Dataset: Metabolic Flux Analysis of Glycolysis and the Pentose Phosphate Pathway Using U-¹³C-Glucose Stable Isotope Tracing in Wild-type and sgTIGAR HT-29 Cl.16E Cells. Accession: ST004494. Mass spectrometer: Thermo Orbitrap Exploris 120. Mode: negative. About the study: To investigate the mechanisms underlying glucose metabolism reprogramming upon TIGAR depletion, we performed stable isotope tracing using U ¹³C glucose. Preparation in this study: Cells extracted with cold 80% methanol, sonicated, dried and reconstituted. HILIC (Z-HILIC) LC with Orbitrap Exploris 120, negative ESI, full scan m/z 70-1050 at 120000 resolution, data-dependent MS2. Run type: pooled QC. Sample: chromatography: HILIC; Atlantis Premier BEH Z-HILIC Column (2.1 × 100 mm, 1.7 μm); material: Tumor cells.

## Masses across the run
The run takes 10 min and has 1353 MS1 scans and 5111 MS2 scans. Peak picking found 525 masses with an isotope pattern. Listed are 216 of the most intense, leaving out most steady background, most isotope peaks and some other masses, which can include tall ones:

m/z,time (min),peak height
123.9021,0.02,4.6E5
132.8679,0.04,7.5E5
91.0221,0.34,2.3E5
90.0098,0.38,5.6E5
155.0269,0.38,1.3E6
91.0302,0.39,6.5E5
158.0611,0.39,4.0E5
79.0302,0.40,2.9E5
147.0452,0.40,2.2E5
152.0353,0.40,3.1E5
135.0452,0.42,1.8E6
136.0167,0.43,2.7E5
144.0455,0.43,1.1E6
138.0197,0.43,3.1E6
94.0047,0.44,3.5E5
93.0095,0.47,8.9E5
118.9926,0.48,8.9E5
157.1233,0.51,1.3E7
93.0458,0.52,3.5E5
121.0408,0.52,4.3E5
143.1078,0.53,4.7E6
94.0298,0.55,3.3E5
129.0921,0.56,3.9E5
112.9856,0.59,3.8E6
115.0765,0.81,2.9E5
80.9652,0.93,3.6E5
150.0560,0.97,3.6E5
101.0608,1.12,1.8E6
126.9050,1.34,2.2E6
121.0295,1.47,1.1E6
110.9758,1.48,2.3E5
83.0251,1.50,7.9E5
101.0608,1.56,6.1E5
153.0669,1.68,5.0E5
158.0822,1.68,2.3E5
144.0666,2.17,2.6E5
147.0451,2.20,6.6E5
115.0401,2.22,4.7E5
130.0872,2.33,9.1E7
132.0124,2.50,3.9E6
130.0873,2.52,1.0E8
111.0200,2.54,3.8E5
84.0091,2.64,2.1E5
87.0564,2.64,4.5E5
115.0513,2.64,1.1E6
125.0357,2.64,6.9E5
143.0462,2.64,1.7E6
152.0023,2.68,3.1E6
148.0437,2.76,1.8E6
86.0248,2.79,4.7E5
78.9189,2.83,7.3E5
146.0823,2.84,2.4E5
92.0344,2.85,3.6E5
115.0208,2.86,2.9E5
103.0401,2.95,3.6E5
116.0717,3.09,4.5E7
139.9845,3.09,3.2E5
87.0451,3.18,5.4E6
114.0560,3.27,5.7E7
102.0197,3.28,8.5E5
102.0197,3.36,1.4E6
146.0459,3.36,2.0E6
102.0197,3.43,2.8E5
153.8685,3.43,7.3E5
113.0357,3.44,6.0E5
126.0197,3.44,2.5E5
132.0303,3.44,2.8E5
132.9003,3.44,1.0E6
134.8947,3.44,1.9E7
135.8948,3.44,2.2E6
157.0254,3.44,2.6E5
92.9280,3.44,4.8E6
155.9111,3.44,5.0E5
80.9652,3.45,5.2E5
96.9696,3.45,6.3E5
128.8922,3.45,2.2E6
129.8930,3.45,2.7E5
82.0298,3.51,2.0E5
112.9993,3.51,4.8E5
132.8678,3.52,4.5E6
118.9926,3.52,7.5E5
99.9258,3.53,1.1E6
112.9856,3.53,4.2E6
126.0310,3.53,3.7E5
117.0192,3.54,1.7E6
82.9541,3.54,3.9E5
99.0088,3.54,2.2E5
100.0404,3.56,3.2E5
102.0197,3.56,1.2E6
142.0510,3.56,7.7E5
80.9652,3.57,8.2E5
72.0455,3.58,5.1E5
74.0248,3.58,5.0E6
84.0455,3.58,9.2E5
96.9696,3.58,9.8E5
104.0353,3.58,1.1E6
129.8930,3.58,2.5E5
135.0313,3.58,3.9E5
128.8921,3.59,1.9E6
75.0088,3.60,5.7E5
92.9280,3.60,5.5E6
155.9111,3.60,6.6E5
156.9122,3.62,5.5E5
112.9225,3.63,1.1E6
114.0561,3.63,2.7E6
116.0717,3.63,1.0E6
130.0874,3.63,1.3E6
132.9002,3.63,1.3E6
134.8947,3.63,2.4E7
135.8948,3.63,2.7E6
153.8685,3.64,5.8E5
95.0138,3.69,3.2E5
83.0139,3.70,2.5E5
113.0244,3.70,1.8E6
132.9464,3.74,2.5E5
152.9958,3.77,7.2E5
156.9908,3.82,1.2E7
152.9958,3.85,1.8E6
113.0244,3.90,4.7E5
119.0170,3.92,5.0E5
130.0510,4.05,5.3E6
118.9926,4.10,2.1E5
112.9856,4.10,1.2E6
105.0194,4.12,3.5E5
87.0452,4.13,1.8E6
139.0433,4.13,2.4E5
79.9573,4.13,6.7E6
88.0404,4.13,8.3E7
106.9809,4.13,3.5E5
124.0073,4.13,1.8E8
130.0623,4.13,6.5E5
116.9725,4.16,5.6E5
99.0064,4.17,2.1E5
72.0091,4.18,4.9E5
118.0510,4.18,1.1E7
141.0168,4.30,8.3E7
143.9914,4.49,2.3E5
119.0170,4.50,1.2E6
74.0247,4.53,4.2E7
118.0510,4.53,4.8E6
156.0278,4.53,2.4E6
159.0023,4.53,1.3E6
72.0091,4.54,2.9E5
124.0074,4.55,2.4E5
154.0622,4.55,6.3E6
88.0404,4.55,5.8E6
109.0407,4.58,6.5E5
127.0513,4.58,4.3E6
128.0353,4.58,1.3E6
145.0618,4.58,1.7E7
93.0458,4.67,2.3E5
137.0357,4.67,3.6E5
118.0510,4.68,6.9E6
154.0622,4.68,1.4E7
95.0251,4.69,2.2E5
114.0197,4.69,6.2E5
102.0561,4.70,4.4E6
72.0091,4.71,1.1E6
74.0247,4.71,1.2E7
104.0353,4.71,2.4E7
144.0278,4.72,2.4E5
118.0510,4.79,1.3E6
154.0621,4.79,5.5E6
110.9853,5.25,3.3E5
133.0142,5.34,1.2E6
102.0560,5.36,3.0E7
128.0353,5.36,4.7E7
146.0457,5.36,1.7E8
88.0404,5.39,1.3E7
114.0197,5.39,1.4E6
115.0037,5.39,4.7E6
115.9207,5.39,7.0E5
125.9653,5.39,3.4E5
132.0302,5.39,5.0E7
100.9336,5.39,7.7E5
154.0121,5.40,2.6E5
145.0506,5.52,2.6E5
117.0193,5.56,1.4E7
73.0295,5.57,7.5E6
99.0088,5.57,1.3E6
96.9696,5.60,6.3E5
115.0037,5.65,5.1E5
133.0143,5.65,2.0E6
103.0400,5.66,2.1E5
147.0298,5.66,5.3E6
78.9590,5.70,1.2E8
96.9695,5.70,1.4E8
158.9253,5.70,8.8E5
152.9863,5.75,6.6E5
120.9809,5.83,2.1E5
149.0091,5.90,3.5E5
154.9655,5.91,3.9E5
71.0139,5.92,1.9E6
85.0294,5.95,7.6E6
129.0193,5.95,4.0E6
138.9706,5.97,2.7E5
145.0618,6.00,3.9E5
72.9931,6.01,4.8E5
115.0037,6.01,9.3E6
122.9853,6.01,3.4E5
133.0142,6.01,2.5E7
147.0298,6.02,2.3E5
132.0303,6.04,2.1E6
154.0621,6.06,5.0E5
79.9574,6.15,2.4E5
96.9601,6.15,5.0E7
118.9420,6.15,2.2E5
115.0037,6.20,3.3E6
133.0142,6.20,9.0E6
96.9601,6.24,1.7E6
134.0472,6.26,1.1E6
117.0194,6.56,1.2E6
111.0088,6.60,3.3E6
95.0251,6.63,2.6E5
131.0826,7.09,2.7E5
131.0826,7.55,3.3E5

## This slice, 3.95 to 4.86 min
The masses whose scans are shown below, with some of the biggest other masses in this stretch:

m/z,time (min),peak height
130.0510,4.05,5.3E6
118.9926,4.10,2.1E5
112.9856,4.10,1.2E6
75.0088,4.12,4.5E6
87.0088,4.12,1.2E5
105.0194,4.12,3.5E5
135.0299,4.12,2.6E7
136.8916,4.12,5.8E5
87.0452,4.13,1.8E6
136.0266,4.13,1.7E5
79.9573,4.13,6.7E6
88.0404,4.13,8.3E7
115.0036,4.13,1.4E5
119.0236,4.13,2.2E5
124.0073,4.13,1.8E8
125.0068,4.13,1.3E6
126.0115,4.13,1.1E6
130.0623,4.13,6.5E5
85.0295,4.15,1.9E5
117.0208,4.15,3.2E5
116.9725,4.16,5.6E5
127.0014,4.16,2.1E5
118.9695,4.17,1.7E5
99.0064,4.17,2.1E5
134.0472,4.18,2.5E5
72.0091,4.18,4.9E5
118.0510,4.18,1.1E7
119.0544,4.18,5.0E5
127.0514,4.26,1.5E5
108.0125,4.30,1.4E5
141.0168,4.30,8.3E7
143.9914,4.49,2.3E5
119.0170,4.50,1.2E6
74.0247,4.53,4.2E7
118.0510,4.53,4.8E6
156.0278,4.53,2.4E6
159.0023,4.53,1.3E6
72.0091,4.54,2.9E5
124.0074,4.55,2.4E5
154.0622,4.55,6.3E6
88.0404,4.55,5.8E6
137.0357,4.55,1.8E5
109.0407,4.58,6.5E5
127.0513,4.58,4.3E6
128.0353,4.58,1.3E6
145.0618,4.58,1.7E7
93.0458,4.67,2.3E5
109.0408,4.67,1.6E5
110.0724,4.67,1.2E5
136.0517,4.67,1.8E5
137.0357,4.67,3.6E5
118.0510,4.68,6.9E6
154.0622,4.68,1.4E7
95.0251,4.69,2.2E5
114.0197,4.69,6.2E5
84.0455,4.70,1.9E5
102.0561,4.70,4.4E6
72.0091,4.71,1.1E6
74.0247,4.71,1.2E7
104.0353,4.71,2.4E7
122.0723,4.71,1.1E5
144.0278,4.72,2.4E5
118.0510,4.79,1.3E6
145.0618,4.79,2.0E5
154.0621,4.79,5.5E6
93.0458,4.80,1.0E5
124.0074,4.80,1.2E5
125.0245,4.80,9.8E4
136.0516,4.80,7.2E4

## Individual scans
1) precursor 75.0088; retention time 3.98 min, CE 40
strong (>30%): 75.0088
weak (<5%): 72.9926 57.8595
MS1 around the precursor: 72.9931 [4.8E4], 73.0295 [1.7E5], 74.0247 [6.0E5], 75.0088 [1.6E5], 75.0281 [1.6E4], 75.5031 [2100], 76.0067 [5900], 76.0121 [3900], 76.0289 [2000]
Composition C2H3O3-; not identified further. Possibly formed in the source.

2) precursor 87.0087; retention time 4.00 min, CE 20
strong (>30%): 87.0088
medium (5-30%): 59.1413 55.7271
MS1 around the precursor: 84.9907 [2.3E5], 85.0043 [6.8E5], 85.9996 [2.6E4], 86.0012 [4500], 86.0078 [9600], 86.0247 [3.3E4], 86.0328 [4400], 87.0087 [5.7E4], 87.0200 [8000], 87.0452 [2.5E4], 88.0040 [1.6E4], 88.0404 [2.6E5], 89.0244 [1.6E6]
Composition C3H3O3-; not identified further. Another ion of the same compound would help confirm this.

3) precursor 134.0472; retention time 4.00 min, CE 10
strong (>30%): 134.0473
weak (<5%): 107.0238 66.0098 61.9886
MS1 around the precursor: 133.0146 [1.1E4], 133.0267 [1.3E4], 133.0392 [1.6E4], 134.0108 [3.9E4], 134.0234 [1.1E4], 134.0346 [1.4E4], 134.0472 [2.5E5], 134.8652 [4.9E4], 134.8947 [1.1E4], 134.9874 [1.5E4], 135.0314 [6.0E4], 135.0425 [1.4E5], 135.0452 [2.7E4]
Composition C5H4N5-; not identified further.

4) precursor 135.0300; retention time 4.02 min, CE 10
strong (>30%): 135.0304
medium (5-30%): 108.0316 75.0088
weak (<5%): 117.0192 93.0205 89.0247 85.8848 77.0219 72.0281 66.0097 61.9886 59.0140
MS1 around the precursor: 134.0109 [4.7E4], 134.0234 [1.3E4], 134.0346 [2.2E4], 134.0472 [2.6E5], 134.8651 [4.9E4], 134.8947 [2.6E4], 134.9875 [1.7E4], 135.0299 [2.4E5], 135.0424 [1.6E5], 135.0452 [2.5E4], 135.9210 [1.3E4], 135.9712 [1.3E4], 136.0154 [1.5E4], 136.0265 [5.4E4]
Composition C4H7O5-; not identified further.
Peak assignments:
  59.0140 C2H3O2- (C2H4O3 lost)
  75.0088 C2H3O3- (C2H4O2 lost)
  89.0247 C3H5O3- (CH2O2 lost)
  117.0192 C4H5O4- (H2O lost)
  135.0304 C4H7O5- precursor

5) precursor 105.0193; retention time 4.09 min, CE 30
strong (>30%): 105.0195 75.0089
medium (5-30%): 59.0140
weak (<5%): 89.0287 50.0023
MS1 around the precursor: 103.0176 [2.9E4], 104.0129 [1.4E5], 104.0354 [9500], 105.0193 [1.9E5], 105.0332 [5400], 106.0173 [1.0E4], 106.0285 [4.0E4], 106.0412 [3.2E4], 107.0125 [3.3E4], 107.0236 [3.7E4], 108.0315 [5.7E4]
Composition C3H5O4-; not identified further.
Peak assignments:
  59.0140 C2H3O2- (CH2O2 lost)
  75.0089 C2H3O3- (CH2O lost)
  105.0195 C3H5O4- precursor

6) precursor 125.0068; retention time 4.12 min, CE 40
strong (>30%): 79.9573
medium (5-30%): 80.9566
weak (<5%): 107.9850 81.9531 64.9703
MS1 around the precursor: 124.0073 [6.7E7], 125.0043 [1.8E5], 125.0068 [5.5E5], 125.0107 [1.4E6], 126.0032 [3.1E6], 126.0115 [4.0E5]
Likely inorganic or metal-containing ion. The spectrum may be mixed.

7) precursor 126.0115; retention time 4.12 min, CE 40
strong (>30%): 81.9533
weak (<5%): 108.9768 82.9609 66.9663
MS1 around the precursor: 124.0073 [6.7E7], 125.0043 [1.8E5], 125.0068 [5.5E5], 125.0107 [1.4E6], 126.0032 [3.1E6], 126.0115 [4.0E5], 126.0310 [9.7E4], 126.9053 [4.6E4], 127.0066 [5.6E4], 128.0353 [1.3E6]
Likely inorganic or metal-containing ion. The spectrum may be mixed.

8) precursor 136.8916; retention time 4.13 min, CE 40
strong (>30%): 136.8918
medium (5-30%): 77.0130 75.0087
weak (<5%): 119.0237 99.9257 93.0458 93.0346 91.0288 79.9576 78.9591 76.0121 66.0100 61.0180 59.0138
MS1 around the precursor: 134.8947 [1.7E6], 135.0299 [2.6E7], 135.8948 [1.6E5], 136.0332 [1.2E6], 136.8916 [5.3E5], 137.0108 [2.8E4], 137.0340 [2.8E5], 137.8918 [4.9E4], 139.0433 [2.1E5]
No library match. No confident formula.

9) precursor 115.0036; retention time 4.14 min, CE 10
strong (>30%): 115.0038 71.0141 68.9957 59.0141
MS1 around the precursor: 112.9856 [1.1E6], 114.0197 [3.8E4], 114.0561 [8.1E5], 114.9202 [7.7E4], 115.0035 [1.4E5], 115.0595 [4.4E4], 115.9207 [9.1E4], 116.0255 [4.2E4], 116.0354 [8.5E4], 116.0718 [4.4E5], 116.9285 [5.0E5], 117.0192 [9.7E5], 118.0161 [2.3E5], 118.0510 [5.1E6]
Composition C4H3O4-; not identified further.
Peak assignments:
  59.0141 C2H3O2- (C2O2 lost)
  71.0141 C3H3O2- (CO2 lost)
  115.0038 C4H3O4- precursor

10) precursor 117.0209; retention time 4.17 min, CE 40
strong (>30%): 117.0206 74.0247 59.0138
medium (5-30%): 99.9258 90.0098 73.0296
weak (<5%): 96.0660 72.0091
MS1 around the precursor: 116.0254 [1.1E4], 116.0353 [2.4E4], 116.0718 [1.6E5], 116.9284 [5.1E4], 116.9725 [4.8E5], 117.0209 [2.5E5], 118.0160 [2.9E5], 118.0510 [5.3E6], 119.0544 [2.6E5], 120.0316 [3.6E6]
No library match. No confident formula. Low-mass fragments fit 73.0296 C3H5O2-, 59.0138 C2H3O2-. The spectrum may be mixed.

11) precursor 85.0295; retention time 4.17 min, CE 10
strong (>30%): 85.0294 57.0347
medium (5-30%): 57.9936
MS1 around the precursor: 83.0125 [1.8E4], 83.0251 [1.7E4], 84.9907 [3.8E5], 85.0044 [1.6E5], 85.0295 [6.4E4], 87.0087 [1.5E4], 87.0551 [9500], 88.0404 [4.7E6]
Likely formula C4H6O2 ([M-H]-, ion C4H5O2-).
Structure candidates for C4H6O2 [M-H]-, most likely first:
  Methacrylic acid, C=C(C)C(=O)O 0.36
  Crotonic acid, CC=CC(=O)O 0.15
  Cyclopropane carboxylic acid, O=C(O)C1CC1 0.10
  CC(=O)C(C)=O 0.03
  none of these 0.36
Peak assignments:
  57.0347 C3H5O- (CO lost)
  85.0294 C4H5O2- precursor

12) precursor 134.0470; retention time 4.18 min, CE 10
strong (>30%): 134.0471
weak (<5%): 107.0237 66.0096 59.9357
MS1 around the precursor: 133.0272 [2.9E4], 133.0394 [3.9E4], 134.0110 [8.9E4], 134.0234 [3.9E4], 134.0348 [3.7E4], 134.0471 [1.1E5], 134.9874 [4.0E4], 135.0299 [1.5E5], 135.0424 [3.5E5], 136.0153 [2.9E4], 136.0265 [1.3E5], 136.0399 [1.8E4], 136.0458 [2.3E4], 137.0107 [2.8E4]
Composition C5H4N5-; not identified further.

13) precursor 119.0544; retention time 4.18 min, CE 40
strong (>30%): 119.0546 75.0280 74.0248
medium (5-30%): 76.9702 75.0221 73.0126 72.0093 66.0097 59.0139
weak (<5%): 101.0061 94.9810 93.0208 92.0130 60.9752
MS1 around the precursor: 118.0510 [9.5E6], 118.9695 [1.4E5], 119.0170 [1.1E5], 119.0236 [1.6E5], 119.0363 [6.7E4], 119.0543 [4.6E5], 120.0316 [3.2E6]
Composition C4H8NO3-; not identified further. The selected precursor is its M+1 isotope peak. The spectrum may be mixed.

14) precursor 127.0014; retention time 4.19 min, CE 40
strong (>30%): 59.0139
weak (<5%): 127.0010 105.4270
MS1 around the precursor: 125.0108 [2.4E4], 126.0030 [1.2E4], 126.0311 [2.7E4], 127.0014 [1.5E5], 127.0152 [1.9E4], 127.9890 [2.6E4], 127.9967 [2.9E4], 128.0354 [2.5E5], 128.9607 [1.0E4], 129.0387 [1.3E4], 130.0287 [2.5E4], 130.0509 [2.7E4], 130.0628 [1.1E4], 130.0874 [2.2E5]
[M+Na-2H]- of C3H6O4, probably Glyceric acid, O=C(O)C(O)CO. Another ion of the same compound would help confirm this.
Peak assignments:
  59.0139 C2H3O2- acetate or sugar cross-ring ion
  127.0010 C3H4NaO4- precursor

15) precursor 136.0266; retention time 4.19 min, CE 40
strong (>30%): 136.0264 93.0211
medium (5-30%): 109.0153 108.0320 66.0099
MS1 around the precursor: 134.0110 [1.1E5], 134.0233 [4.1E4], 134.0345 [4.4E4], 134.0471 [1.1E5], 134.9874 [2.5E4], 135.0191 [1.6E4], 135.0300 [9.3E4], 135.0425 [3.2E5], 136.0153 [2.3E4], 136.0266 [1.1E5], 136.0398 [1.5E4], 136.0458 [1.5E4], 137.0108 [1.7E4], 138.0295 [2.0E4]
Likely formula C4H3N5O ([M-H]-, ion C4H2N5O-).

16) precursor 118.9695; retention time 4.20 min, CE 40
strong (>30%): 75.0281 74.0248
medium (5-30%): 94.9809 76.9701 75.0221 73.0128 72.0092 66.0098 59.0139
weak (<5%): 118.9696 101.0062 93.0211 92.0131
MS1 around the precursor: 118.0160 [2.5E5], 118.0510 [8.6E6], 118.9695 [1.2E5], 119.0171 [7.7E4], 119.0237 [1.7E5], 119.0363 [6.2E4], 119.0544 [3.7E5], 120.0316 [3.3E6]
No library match. No confident formula. The spectrum may be mixed.

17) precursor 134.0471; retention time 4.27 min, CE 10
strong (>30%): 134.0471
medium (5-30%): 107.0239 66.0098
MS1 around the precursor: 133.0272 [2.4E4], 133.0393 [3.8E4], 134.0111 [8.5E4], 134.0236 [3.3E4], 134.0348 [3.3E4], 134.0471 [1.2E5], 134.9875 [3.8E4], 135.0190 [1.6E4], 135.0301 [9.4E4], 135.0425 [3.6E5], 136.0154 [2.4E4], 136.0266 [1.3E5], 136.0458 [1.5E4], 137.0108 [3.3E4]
Composition C5H4N5-; not identified further.

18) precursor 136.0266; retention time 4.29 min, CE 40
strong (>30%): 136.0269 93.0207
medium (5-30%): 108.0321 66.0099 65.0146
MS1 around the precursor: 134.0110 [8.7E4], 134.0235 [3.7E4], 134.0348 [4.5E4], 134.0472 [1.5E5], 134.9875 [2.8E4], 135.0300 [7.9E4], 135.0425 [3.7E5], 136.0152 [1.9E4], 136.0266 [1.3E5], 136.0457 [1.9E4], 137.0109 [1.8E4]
Likely formula C4H3N5O ([M-H]-, ion C4H2N5O-).
Structure candidates for C4H3N5O [M-H]-, most likely first:
  5,7-dihydroimidazo[4,5-e][1,2,4]triazin-6-one, O=c1[nH]c2ncnnc2[nH]1 0.05
  4,7a-dihydrotriazolo[4,5-d]pyrimidin-5-one, O=C1N=CC2N=NN=C2N1 0.04
  6H-[1,2,4]triazolo[1,5-a][1,3,5]triazin-7-one, O=c1[nH]cnc2ncnn12 0.04
  none of these 0.87
Peak assignments:
  65.0146 C3HN2- (CHN3O lost)
  136.0269 C4H2N5O- precursor

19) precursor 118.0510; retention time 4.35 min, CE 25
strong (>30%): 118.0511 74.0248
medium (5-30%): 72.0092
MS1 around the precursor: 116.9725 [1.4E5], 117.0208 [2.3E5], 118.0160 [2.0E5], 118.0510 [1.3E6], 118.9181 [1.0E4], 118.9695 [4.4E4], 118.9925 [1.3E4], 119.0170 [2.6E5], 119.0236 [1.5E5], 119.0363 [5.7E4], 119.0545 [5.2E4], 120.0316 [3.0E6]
[M-H]- of C4H9NO3, probably threonine, CC(O)C(N)C(=O)O. Class: Carboxylic acids and derivatives.
Structure candidates for C4H9NO3 [M-H]-, most likely first:
  threonine, CC(O)C(N)C(=O)O 0.80
  1-amino-1,3-dihydroxybutan-2-one, CC(O)C(=O)C(N)O 0.04
  none of these 0.16
Peak assignments:
  72.0092 C2H2NO2- (C2H6O lost)
  74.0248 C2H4NO2- glycinate
  118.0511 C4H8NO3- precursor

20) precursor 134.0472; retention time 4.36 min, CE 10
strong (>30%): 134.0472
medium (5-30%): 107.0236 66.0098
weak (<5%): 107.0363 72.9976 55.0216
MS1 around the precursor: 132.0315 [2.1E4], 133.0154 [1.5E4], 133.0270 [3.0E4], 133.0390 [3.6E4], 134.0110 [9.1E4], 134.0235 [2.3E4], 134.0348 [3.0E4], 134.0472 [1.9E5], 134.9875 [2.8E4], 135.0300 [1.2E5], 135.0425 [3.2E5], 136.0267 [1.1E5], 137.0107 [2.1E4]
Composition C5H4N5-; not identified further.
Peak assignments:
  107.0363 C4H3N4- (HCN lost)
  134.0472 C5H4N5- precursor

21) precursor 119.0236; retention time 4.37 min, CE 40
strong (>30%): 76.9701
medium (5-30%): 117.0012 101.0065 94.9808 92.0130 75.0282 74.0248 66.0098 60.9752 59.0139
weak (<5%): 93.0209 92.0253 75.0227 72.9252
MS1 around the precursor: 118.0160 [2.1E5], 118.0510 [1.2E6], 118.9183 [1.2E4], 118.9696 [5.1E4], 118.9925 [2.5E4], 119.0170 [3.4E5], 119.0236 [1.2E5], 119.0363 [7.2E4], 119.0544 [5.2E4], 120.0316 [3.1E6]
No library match. No confident formula. Low-mass fragments fit 74.0248 C2H4NO2-, 59.0139 C2H3O2-. Commonly read as 74.0248 (glycinate), though other structures fit. The spectrum may be mixed.

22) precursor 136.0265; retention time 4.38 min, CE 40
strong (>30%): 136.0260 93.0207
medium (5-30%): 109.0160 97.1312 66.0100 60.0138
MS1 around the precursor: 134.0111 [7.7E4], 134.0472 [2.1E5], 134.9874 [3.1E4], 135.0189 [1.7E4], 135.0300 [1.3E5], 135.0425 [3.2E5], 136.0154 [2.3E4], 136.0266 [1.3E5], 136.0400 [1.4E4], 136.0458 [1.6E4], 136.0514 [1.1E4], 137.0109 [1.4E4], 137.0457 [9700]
Likely formula C4H3N5O ([M-H]-, ion C4H2N5O-).

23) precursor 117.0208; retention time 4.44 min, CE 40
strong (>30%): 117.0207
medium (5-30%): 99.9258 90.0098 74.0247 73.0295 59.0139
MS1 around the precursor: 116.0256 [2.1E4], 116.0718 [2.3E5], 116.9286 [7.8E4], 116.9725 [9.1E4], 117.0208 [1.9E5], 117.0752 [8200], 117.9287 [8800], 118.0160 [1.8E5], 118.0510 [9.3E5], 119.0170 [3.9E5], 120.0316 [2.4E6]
Likely inorganic or metal-containing ion. A better scan would help confirm this. The spectrum may be mixed.

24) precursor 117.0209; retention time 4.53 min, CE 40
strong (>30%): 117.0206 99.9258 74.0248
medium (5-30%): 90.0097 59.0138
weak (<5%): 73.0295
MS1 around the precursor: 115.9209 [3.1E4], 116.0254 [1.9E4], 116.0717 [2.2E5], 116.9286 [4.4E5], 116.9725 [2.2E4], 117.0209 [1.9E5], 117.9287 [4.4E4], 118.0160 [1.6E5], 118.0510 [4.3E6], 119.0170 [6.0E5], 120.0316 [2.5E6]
Likely inorganic or metal-containing ion. A better scan would help confirm this. The spectrum may be mixed.

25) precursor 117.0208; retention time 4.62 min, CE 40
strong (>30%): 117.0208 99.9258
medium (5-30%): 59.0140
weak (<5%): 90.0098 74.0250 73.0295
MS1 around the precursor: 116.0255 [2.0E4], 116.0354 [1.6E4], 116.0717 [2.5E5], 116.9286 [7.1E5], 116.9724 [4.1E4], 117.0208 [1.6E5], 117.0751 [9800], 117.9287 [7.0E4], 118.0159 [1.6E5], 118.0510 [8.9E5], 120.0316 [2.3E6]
Likely inorganic or metal-containing ion. The spectrum may be mixed.

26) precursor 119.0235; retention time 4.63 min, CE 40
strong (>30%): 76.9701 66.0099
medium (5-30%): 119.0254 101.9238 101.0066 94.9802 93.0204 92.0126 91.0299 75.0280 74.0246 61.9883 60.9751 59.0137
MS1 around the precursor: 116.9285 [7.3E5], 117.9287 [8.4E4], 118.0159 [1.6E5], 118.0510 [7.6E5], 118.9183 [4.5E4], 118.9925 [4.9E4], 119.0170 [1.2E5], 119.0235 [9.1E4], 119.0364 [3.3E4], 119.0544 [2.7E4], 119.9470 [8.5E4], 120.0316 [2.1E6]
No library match. No confident formula. Low-mass fragments fit 91.0299 C5H3N2-, 74.0246 C2H4NO2-, 59.0137 C2H3O2-. The spectrum may be mixed.

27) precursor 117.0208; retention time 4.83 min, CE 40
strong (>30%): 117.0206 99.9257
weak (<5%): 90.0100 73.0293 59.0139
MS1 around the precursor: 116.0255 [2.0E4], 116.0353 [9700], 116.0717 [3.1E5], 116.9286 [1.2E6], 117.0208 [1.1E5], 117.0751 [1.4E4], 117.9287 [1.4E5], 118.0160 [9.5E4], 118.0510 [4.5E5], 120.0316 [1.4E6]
Likely inorganic or metal-containing ion. The spectrum may be mixed.

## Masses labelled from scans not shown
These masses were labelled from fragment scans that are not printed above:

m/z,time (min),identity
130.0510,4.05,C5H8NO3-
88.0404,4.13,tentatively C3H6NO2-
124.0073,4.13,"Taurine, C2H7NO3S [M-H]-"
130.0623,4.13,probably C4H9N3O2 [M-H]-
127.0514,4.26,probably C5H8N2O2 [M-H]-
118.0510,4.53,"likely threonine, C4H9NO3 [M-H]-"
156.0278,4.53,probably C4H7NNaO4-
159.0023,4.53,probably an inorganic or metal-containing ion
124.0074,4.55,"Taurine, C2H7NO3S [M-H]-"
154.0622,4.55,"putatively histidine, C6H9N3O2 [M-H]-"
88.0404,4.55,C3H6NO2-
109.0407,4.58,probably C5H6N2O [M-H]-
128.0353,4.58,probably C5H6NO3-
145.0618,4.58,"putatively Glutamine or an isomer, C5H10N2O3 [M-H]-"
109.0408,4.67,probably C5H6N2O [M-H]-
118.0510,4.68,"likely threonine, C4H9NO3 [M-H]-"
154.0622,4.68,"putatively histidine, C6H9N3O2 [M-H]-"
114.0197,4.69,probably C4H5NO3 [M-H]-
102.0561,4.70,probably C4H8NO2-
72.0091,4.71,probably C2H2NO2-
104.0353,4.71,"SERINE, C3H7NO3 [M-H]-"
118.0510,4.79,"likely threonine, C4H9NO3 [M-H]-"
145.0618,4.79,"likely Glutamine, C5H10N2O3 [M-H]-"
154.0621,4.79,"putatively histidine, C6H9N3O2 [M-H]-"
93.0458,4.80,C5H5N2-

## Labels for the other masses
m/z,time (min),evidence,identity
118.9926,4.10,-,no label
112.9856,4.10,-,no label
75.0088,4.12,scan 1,probably C2H3O3-
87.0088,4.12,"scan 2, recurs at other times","probably C3H3O3- (perhaps background, or a peak's tail)"
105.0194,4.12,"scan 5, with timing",probably [M-H]- of the molecule that gives 127.0014 (likely Glyceric acid)
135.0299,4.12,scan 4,C4H7O5-
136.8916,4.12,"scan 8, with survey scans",probably an isotope peak of 134.8947
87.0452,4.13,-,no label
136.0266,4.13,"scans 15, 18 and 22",probably C4H3N5O [M-H]-
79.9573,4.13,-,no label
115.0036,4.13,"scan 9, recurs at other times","C4H3O4- (perhaps background, or a peak's tail)"
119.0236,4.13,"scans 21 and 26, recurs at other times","no label (perhaps background, or a peak's tail)"
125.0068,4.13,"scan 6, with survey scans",probably an isotope peak of 124.0073
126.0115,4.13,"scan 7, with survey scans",probably an isotope peak of 124.0073
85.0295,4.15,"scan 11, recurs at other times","probably C4H6O2 [M-H]- (perhaps background, or a peak's tail)"
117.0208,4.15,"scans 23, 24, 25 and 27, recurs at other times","probably an inorganic or metal-containing ion (perhaps background, or a peak's tail)"
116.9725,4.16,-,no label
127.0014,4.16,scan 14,"likely Glyceric acid, C3H6O4 [M+Na-2H]-"
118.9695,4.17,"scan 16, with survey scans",probably an isotope peak of 116.9725
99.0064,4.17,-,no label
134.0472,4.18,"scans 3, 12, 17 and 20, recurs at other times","C5H4N5- (perhaps background, or a peak's tail)"
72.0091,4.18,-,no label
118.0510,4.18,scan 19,"likely threonine, C4H9NO3 [M-H]-"
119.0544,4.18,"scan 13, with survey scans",probably an isotope peak of 118.0510
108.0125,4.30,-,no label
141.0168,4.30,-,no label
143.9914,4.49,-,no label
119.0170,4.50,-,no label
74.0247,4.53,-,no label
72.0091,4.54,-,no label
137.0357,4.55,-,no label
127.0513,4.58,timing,probably [M-H-H2O]- of the molecule that gives 145.0618 (putatively Glutamine or an isomer)
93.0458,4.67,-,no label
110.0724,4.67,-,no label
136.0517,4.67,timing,probably [M-H-H2O]- of the molecule that gives 154.0622 (putatively histidine)
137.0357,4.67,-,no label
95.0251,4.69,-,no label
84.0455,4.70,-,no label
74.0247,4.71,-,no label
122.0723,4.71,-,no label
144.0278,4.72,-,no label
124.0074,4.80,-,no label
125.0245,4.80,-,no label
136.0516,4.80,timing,probably [M-H-H2O]- of the molecule that gives 154.0621 (putatively histidine)

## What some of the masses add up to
- At 4.16 min, 2 masses probably come from one molecule, likely Glyceric acid (C3H6O4): 127.0014 [M+Na-2H]- and 105.0194 [M-H]-.
- At 4.58 min, 2 masses probably come from one molecule, putatively Glutamine or an isomer (C5H10N2O3): 145.0618 [M-H]- and 127.0513 [M-H-H2O]-.
- At 4.68 min, 2 masses probably come from one molecule, putatively histidine (C6H9N3O2): 154.0622 [M-H]- and 136.0517 [M-H-H2O]-.
- At 4.79 min, 2 masses probably come from one molecule, putatively histidine (C6H9N3O2): 154.0621 [M-H]- and 136.0516 [M-H-H2O]-.